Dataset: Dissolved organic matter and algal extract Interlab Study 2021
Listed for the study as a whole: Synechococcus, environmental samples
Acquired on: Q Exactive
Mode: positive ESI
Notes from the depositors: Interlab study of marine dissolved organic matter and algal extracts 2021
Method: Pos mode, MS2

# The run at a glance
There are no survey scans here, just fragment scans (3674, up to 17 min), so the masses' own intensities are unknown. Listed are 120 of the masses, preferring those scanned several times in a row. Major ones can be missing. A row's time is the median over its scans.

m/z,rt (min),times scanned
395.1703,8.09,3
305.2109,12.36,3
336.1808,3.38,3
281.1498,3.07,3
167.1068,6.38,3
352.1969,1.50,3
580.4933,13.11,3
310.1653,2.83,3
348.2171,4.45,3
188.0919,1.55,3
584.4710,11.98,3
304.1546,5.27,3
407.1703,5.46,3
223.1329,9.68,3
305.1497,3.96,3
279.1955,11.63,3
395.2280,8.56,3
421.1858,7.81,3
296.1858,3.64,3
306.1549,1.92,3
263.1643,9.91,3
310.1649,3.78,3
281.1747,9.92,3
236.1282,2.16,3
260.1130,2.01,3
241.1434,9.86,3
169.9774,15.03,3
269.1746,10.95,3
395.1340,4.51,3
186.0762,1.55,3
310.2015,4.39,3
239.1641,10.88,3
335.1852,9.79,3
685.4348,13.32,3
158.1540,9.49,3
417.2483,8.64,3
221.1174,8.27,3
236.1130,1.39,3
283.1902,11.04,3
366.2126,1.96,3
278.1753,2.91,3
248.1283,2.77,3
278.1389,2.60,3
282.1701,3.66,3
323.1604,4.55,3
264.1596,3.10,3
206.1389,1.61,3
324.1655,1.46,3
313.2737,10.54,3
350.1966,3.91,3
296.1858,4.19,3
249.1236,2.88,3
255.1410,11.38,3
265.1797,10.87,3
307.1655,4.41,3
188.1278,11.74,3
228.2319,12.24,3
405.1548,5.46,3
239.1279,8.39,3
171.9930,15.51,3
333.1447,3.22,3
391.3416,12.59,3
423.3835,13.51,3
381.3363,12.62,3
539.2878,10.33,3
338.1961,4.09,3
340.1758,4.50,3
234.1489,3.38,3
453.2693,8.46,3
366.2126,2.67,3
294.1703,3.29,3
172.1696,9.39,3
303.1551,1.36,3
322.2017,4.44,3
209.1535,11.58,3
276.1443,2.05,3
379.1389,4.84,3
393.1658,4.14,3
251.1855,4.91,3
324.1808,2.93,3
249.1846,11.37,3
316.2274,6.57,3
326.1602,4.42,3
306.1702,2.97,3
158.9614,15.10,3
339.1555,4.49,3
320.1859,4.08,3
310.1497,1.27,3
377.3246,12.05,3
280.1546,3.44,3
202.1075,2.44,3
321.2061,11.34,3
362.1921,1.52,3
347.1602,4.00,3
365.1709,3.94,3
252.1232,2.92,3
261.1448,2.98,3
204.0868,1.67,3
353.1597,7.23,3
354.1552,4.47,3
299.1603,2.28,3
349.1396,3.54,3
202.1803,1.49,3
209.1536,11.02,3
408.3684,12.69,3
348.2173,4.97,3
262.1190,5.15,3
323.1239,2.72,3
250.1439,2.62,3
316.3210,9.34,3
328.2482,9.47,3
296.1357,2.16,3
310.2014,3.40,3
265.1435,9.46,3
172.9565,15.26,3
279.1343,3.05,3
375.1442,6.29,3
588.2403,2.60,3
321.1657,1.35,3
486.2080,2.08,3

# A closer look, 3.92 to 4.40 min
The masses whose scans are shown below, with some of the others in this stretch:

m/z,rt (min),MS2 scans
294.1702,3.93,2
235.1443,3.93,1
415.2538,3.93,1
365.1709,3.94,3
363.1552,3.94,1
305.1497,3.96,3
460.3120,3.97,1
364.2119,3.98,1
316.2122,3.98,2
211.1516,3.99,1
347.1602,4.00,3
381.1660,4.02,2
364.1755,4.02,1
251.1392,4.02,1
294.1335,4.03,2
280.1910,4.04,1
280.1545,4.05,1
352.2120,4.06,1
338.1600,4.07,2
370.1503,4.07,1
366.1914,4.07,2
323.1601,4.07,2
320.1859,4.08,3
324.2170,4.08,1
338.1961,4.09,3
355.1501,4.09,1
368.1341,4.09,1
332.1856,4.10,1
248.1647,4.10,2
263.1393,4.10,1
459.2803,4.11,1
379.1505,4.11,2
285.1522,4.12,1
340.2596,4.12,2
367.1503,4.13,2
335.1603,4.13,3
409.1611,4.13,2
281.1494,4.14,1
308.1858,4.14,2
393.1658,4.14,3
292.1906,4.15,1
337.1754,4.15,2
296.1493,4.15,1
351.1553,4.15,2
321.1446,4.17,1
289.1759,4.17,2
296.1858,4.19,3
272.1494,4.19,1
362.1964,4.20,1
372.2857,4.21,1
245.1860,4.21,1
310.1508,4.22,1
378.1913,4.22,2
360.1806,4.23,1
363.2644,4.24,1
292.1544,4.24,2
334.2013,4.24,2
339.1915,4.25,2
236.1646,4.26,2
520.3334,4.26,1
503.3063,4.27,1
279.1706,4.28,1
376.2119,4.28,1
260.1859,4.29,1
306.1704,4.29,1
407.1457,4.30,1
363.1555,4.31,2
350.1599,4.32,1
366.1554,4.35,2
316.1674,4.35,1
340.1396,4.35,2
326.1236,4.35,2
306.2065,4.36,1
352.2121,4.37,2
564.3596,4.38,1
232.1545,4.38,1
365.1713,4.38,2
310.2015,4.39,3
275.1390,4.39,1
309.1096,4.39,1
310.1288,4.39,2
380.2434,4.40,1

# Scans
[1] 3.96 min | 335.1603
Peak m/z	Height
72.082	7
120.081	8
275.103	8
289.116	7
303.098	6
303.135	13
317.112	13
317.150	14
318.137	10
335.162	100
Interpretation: Likely formula C17H22N2O5 ([M+H]+, ion C17H23N2O5+).
Ranked candidates for C17H19NO5 [M+NH4]+:
0.13 Clivonine, CN1CCC2CC(O)C3OC(=O)c4cc5c(cc4C3C21)OCO5
0.09 crinamidine, COc1c2c(cc3c1OCO3)C13CCN(C2)C1CC(O)C1OC13
0.78 not listed
Annotated peaks:
72.082 C4H10N+
120.081 C8H10N+
275.103 C14H15N2O4+ loss of C3H8O
303.135 C16H19N2O4+ loss of CH4O
317.150 C17H21N2O4+ loss of H2O
335.162 C17H23N2O5+ (precursor)

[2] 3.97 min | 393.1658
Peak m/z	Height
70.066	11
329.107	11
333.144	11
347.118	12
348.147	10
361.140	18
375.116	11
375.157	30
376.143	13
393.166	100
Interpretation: Tentative composition C19H25N2O7+. This scan alone may not settle the call.
Annotated peaks:
70.066 C4H8N+
333.144 C17H21N2O5+ loss of C2H4O2
361.140 C18H21N2O6+ loss of CH4O
375.157 C19H23N2O6+ loss of H2O
393.166 C19H25N2O7+ (precursor)

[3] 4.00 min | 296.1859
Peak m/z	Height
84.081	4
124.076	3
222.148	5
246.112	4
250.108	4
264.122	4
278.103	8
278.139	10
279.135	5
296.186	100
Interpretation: Tentative composition C16H26NO4+. This scan alone may not settle the call.

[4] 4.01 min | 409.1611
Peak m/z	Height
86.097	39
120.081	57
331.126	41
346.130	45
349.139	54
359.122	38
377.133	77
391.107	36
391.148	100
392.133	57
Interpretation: By mass alone: 120.081 C8H10N+, 86.097 C5H12N+.

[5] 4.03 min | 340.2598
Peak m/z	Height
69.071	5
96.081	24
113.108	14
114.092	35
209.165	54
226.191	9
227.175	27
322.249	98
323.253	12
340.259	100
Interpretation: [M+H]+ of C18H33N3O3, probably O=C1CCCCCNC(=O)CCCCCNC(=O)CCCCCN1. Class: Lactams.
Ranked candidates for C18H33N3O3 [M+H]+:
0.75 O=C1CCCCCNC(=O)CCCCCNC(=O)CCCCCN1
0.25 not listed
Annotated peaks:
96.081 C6H10N+
113.108 C6H13N2+
114.092 C6H12NO+
209.165 C12H21N2O+
226.191 C12H24N3O+
227.175 C12H23N2O2+
322.249 C18H32N3O2+ loss of H2O
340.259 C18H34N3O3+ (precursor)

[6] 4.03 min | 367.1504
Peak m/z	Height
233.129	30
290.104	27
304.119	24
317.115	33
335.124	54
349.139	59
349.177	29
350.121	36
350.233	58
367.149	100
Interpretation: Tentative composition C17H23N2O7+.
Annotated peaks:
233.129 C13H17N2O2+
290.104 C15H16NO5+ loss of C2H7NO2
304.119 C16H18NO5+ loss of CH5NO2
317.115 C16H17N2O5+
335.124 C16H19N2O6+ loss of CH4O
349.139 C17H21N2O6+ loss of H2O
367.149 C17H23N2O7+ (precursor)

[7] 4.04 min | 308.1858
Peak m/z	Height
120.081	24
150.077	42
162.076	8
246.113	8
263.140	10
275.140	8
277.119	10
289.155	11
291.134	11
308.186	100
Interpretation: Likely formula C17H25NO4 ([M+H]+, ion C17H26NO4+). This scan alone may not settle the call.
Annotated peaks:
120.081 C8H10N+
150.077 C5H12NO4+
162.076 C6H12NO4+
246.113 C14H16NO3+
308.186 C17H26NO4+ (precursor)

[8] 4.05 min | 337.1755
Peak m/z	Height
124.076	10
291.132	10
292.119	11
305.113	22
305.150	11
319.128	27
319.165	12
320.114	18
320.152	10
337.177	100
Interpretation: Tentative composition C17H25N2O5+. This scan alone may not settle the call.
Annotated peaks:
124.076 C7H10NO+
292.119 C15H18NO5+ loss of C2H7N
305.150 C16H21N2O4+ loss of CH4O
319.165 C17H23N2O4+ loss of H2O
337.177 C17H25N2O5+ (precursor)

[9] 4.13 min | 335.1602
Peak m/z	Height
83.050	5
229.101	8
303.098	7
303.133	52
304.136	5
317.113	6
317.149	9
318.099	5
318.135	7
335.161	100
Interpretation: The ion is C17H23N2O5+.

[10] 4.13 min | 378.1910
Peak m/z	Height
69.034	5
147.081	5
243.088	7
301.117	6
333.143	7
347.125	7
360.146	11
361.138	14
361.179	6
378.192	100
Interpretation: Tentative composition C20H28NO6+.

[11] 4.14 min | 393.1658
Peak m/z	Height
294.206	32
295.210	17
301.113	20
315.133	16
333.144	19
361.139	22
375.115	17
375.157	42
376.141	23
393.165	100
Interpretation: Tentative composition C19H25N2O7+.

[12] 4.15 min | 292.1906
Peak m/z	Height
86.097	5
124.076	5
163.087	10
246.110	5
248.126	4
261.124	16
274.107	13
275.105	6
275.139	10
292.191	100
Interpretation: The ion is C17H26NO3+. This ion alone may not settle the call.

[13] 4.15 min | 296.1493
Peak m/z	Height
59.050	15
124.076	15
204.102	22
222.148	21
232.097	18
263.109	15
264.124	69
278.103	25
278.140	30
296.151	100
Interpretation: Likely formula C15H21NO5 ([M+H]+, ion C15H22NO5+).
Annotated peaks:
59.050 C3H7O+
124.076 C7H10NO+
204.102 C12H14NO2+ loss of C3H8O3
232.097 C13H14NO3+
264.124 C14H18NO4+ loss of CH4O
278.140 C15H20NO4+ loss of H2O
296.151 C15H22NO5+ (precursor)

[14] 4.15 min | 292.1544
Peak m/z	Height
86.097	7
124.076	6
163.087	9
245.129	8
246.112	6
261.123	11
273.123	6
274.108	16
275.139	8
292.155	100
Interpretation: Tentative composition C16H22NO4+. This scan alone may not settle the call.

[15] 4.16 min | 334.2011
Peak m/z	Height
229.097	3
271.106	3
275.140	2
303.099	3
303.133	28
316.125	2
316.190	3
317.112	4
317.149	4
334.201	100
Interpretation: The ion is C19H28NO4+. This scan alone may not settle the call.

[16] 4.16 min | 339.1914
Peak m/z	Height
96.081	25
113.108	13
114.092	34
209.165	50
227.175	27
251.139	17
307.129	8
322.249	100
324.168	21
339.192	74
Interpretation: By mass alone: 114.092 C6H12NO+, 113.108 C6H13N2+, 96.081 C6H10N+.

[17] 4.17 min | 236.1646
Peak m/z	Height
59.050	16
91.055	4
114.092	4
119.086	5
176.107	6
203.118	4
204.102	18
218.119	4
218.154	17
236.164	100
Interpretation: The ion is C14H22NO2+.
Annotated peaks:
59.050 C3H7O+
91.055 C7H7+
114.092 C6H12NO+
119.086 C9H11+
176.107 C11H14NO+ loss of C3H8O
218.154 C14H20NO+ loss of H2O
236.164 C14H22NO2+ (precursor)

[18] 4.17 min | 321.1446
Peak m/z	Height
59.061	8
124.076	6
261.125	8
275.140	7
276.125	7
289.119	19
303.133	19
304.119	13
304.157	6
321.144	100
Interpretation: Tentative composition C16H21N2O5+.
Annotated peaks:
59.061 C2H7N2+
124.076 C7H10NO+
261.125 C14H17N2O3+ loss of C2H4O2
275.140 C15H19N2O3+ loss of CH2O2
276.125 C15H18NO4+ loss of CH3NO
289.119 C15H17N2O4+ loss of CH4O
304.119 C16H18NO5+ loss of NH3
321.144 C16H21N2O5+ (precursor)

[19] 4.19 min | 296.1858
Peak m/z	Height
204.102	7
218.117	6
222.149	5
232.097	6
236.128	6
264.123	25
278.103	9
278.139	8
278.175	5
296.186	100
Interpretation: Tentative composition C16H26NO4+.

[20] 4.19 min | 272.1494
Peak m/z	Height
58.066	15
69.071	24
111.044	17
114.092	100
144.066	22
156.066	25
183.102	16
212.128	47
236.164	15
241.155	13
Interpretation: The ion is C13H22NO5+.
Annotated peaks:
58.066 C3H8N+
69.071 C5H9+
111.044 C6H7O2+
114.092 C6H12NO+
144.066 C6H10NO3+
156.066 C7H10NO3+
183.102 C10H15O3+ loss of C3H7NO2

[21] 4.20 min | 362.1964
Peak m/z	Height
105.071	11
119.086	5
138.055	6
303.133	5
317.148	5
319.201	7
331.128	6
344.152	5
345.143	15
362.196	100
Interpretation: The ion is C20H28NO5+.
Annotated peaks:
105.071 C8H9+
119.086 C9H11+
362.196 C20H28NO5+ (precursor)

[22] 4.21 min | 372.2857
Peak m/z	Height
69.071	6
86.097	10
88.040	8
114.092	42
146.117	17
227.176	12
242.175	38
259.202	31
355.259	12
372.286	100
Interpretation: Likely formula C19H37N3O4 ([M+H]+, ion C19H38N3O4+).
Annotated peaks:
69.071 C5H9+
86.097 C5H12N+
88.040 C3H6NO2+
114.092 C6H12NO+
146.117 C7H16NO2+
227.176 C12H23N2O2+
242.175 C13H24NO3+
259.202 C13H27N2O3+
355.259 C19H35N2O4+ loss of NH3
372.286 C19H38N3O4+ (precursor)

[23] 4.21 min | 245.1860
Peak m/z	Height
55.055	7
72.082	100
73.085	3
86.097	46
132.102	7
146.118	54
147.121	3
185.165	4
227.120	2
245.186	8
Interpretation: Likely formula C12H24N2O3 ([M+H]+, ion C12H25N2O3+). Class: Carboxylic acids and derivatives.
Annotated peaks:
55.055 C4H7+
72.082 C4H10N+
86.097 C5H12N+
132.102 C6H14NO2+
146.118 C7H16NO2+ loss of C5H9NO
185.165 C10H21N2O+ loss of C2H4O2
245.186 C12H25N2O3+ (precursor)

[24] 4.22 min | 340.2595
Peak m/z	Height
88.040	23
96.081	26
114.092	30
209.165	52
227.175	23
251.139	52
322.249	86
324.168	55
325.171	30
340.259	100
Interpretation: Tentative composition C18H34N3O3+. This scan alone may not settle the call.

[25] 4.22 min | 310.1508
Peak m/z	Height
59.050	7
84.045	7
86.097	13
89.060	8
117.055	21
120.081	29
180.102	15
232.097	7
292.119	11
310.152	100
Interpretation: By mass alone: 117.055 C5H9O3+, 89.060 C4H9O2+, 86.097 C5H12N+, 84.045 C4H6NO+. Ranked ion formulas (unconfirmed): C12H24NO8+ 0.12.

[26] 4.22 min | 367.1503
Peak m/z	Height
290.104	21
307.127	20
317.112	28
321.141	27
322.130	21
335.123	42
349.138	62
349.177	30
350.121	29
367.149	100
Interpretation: Tentative composition C17H23N2O7+. This scan alone may not settle the call.
Annotated peaks:
290.104 C15H16NO5+ loss of C2H7NO2
322.130 C16H20NO6+ loss of CH3NO
367.149 C17H23N2O7+ (precursor)

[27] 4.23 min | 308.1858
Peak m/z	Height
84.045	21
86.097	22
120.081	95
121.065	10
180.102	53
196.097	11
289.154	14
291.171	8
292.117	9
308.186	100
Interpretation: Likely formula C17H25NO4 ([M+H]+, ion C17H26NO4+).
Annotated peaks:
84.045 C4H6NO+
86.097 C5H12N+
120.081 C8H10N+
121.065 C8H9O+
180.102 C10H14NO2+
196.097 C10H14NO3+
308.186 C17H26NO4+ (precursor)

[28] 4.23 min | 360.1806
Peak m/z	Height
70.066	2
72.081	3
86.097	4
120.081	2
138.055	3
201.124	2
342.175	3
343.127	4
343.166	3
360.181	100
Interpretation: Tentative composition C20H26NO5+.
Annotated peaks:
70.066 C4H8N+
72.081 C4H10N+
86.097 C5H12N+
120.081 C8H10N+
138.055 C7H8NO2+
360.181 C20H26NO5+ (precursor)

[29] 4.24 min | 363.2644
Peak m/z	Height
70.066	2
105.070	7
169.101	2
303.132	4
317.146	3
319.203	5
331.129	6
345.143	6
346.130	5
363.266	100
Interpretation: By mass alone: 105.070 C8H9+, 70.066 C4H8N+.

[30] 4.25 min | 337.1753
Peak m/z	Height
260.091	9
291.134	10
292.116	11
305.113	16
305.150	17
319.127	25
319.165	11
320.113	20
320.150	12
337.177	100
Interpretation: Tentative composition C17H25N2O5+. This scan alone may not settle the call.
Annotated peaks:
291.134 C15H19N2O4+ loss of C2H6O
305.150 C16H21N2O4+ loss of CH4O
319.165 C17H23N2O4+ loss of H2O
320.150 C17H22NO5+ loss of NH3
337.177 C17H25N2O5+ (precursor)

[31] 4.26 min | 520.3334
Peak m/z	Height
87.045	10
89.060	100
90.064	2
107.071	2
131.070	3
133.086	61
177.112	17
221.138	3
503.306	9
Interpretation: C22H46O12, seen as [M+NH4]+. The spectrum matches undecaethylene glycol, C(COCCOCCOCCOCCOCCOCCOCCOCCO)OCCOCCO (MSI level 2). Belongs to Organooxygen compounds.
Annotated peaks:
87.045 C4H7O2+
89.060 C4H9O2+ (piece *CCOCCO)
131.070 C6H11O3+
177.112 C8H17O4+ (piece *CCOCCOCCOCCO)
221.138 C10H21O5+ (piece *CCOCCOCCOCCOCCO)
503.306 C22H47O12+ loss of NH3

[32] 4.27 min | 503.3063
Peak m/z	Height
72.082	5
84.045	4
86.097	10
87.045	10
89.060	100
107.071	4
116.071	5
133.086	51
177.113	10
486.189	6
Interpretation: Appears at about the same time as scan 31, and together they fit one molecule, C22H46O12, as [M+NH4]+ there and [M+H]+ here. Going by this scan only: By mass alone: 116.071 C5H10NO2+, 89.060 C4H9O2+, 87.045 C4H7O2+, 86.097 C5H12N+.

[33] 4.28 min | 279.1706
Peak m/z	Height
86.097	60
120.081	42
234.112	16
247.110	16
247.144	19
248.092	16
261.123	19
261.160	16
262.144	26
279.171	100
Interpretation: Likely formula C15H22N2O3 ([M+H]+, ion C15H23N2O3+).
Ranked candidates for C15H22N2O3 [M+H]+:
0.09 tolycaine, CCN(CC)CC(=O)Nc1c(C)cccc1C(=O)OC
0.07 H-Leu-Phe-OH, CC(C)CC(N)C(=O)NC(Cc1ccccc1)C(=O)O
0.84 not listed
Annotated peaks:
86.097 C5H12N+
120.081 C8H10N+
234.112 C13H16NO3+ loss of C2H7N
247.144 C14H19N2O2+ loss of CH4O
261.160 C15H21N2O2+ loss of H2O
262.144 C15H20NO3+ loss of NH3
279.171 C15H23N2O3+ (precursor)

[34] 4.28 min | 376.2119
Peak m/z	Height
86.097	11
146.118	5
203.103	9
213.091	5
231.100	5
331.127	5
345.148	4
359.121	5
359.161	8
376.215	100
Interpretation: Tentative composition C21H30NO5+.
Annotated peaks:
213.091 C14H13O2+
376.215 C21H30NO5+ (precursor)

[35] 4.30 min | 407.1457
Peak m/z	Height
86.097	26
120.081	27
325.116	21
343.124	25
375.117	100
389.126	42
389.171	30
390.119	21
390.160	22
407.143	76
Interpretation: Precursor loses NH3 to 390.119. By mass alone: 120.081 C8H10N+, 86.097 C5H12N+.

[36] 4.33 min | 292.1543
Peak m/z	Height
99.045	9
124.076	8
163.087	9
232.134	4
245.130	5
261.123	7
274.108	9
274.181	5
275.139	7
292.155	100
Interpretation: Tentative composition C16H22NO4+. The call may need more than this one scan.
Annotated peaks:
99.045 C5H7O2+
124.076 C7H10NO+
232.134 C14H18NO2+ loss of C2H4O2
292.155 C16H22NO4+ (precursor)

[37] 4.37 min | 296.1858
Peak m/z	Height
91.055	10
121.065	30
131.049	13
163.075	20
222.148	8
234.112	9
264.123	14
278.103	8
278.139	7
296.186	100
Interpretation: Likely formula C16H25NO4 ([M+H]+, ion C16H26NO4+).
Annotated peaks:
91.055 C7H7+
121.065 C8H9O+
131.049 C9H7O+
163.075 C10H11O2+
234.112 C13H16NO3+
296.186 C16H26NO4+ (precursor)

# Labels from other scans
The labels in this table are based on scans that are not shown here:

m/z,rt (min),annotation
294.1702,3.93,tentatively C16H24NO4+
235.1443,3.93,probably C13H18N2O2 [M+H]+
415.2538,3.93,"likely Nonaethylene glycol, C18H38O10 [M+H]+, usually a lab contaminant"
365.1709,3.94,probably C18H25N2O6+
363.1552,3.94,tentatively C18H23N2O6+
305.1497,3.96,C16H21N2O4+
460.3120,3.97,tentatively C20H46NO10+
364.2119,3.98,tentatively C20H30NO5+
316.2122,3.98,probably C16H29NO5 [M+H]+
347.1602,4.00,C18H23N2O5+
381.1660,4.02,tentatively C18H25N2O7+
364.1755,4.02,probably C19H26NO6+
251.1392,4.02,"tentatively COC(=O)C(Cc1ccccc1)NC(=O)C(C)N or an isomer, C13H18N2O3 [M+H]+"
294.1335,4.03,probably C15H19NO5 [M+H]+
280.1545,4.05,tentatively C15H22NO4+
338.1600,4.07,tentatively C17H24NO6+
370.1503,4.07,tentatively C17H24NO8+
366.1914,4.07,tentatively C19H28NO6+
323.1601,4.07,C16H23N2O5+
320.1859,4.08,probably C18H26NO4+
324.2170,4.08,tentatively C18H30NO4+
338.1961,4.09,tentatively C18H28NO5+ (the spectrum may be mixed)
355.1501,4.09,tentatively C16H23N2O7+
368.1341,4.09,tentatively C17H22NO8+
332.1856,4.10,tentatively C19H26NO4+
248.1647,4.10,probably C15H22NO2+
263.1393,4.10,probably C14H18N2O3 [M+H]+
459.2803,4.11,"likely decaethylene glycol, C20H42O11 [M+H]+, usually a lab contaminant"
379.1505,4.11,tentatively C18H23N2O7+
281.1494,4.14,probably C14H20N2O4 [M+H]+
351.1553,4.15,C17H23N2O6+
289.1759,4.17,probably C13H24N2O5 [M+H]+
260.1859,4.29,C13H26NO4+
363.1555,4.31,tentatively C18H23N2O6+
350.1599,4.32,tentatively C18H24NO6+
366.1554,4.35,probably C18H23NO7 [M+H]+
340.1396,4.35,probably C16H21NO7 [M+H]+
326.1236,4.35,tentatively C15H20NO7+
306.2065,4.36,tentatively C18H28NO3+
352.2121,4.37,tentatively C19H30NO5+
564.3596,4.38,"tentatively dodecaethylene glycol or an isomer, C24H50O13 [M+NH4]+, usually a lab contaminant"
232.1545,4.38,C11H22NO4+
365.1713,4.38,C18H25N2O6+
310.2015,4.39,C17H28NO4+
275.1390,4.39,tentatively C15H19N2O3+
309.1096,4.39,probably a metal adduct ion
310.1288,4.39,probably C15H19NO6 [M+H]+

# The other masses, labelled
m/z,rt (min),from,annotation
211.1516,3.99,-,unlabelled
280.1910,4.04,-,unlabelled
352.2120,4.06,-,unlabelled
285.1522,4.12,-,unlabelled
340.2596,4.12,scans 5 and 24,"likely O=C1CCCCCNC(=O)CCCCCNC(=O)CCCCCN1, C18H33N3O3 [M+H]+, usually a lab contaminant"
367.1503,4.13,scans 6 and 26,tentatively C17H23N2O7+
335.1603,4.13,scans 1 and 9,probably C17H22N2O5 [M+H]+
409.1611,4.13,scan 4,unlabelled
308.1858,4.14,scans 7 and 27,probably C17H25NO4 [M+H]+
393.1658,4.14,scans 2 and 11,tentatively C19H25N2O7+
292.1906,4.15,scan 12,probably C17H26NO3+
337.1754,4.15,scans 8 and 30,tentatively C17H25N2O5+
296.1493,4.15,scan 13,probably C15H21NO5 [M+H]+
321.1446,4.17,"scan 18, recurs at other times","tentatively C16H21N2O5+ (perhaps background, or a peak's tail)"
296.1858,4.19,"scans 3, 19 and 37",probably C16H25NO4 [M+H]+
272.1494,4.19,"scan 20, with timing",probably [M+H-NH3]+ of the molecule that gives 289.1759 (C13H24N2O5)
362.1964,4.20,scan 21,C20H28NO5+
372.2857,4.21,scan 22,probably C19H37N3O4 [M+H]+
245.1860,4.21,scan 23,probably C12H24N2O3 [M+H]+
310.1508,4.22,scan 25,unlabelled
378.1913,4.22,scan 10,tentatively C20H28NO6+
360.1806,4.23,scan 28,tentatively C20H26NO5+
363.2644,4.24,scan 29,unlabelled
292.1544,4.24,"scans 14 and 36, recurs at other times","tentatively C16H22NO4+ (perhaps background, or a peak's tail)"
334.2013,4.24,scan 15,probably C19H28NO4+
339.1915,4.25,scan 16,unlabelled
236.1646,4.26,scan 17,C14H22NO2+
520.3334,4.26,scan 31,"putatively undecaethylene glycol, C22H46O12 [M+NH4]+, usually a lab contaminant"
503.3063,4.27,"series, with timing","probably [M+H]+ of the molecule that gives 520.3334 (putatively undecaethylene glycol), usually a lab contaminant"
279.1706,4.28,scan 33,probably C15H22N2O3 [M+H]+
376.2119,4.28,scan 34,tentatively C21H30NO5+
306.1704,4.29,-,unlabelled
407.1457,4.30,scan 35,unlabelled
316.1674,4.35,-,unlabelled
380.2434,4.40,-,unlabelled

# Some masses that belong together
- At 4.17 min, 2 masses probably come from one molecule, C13H24N2O5: 289.1759 [M+H]+ and 272.1494 [M+H-NH3]+.
- At 4.26 min, 2 masses probably come from one molecule, putatively undecaethylene glycol (C22H46O12), usually a lab contaminant: 520.3334 [M+NH4]+ and 503.3063 [M+H]+.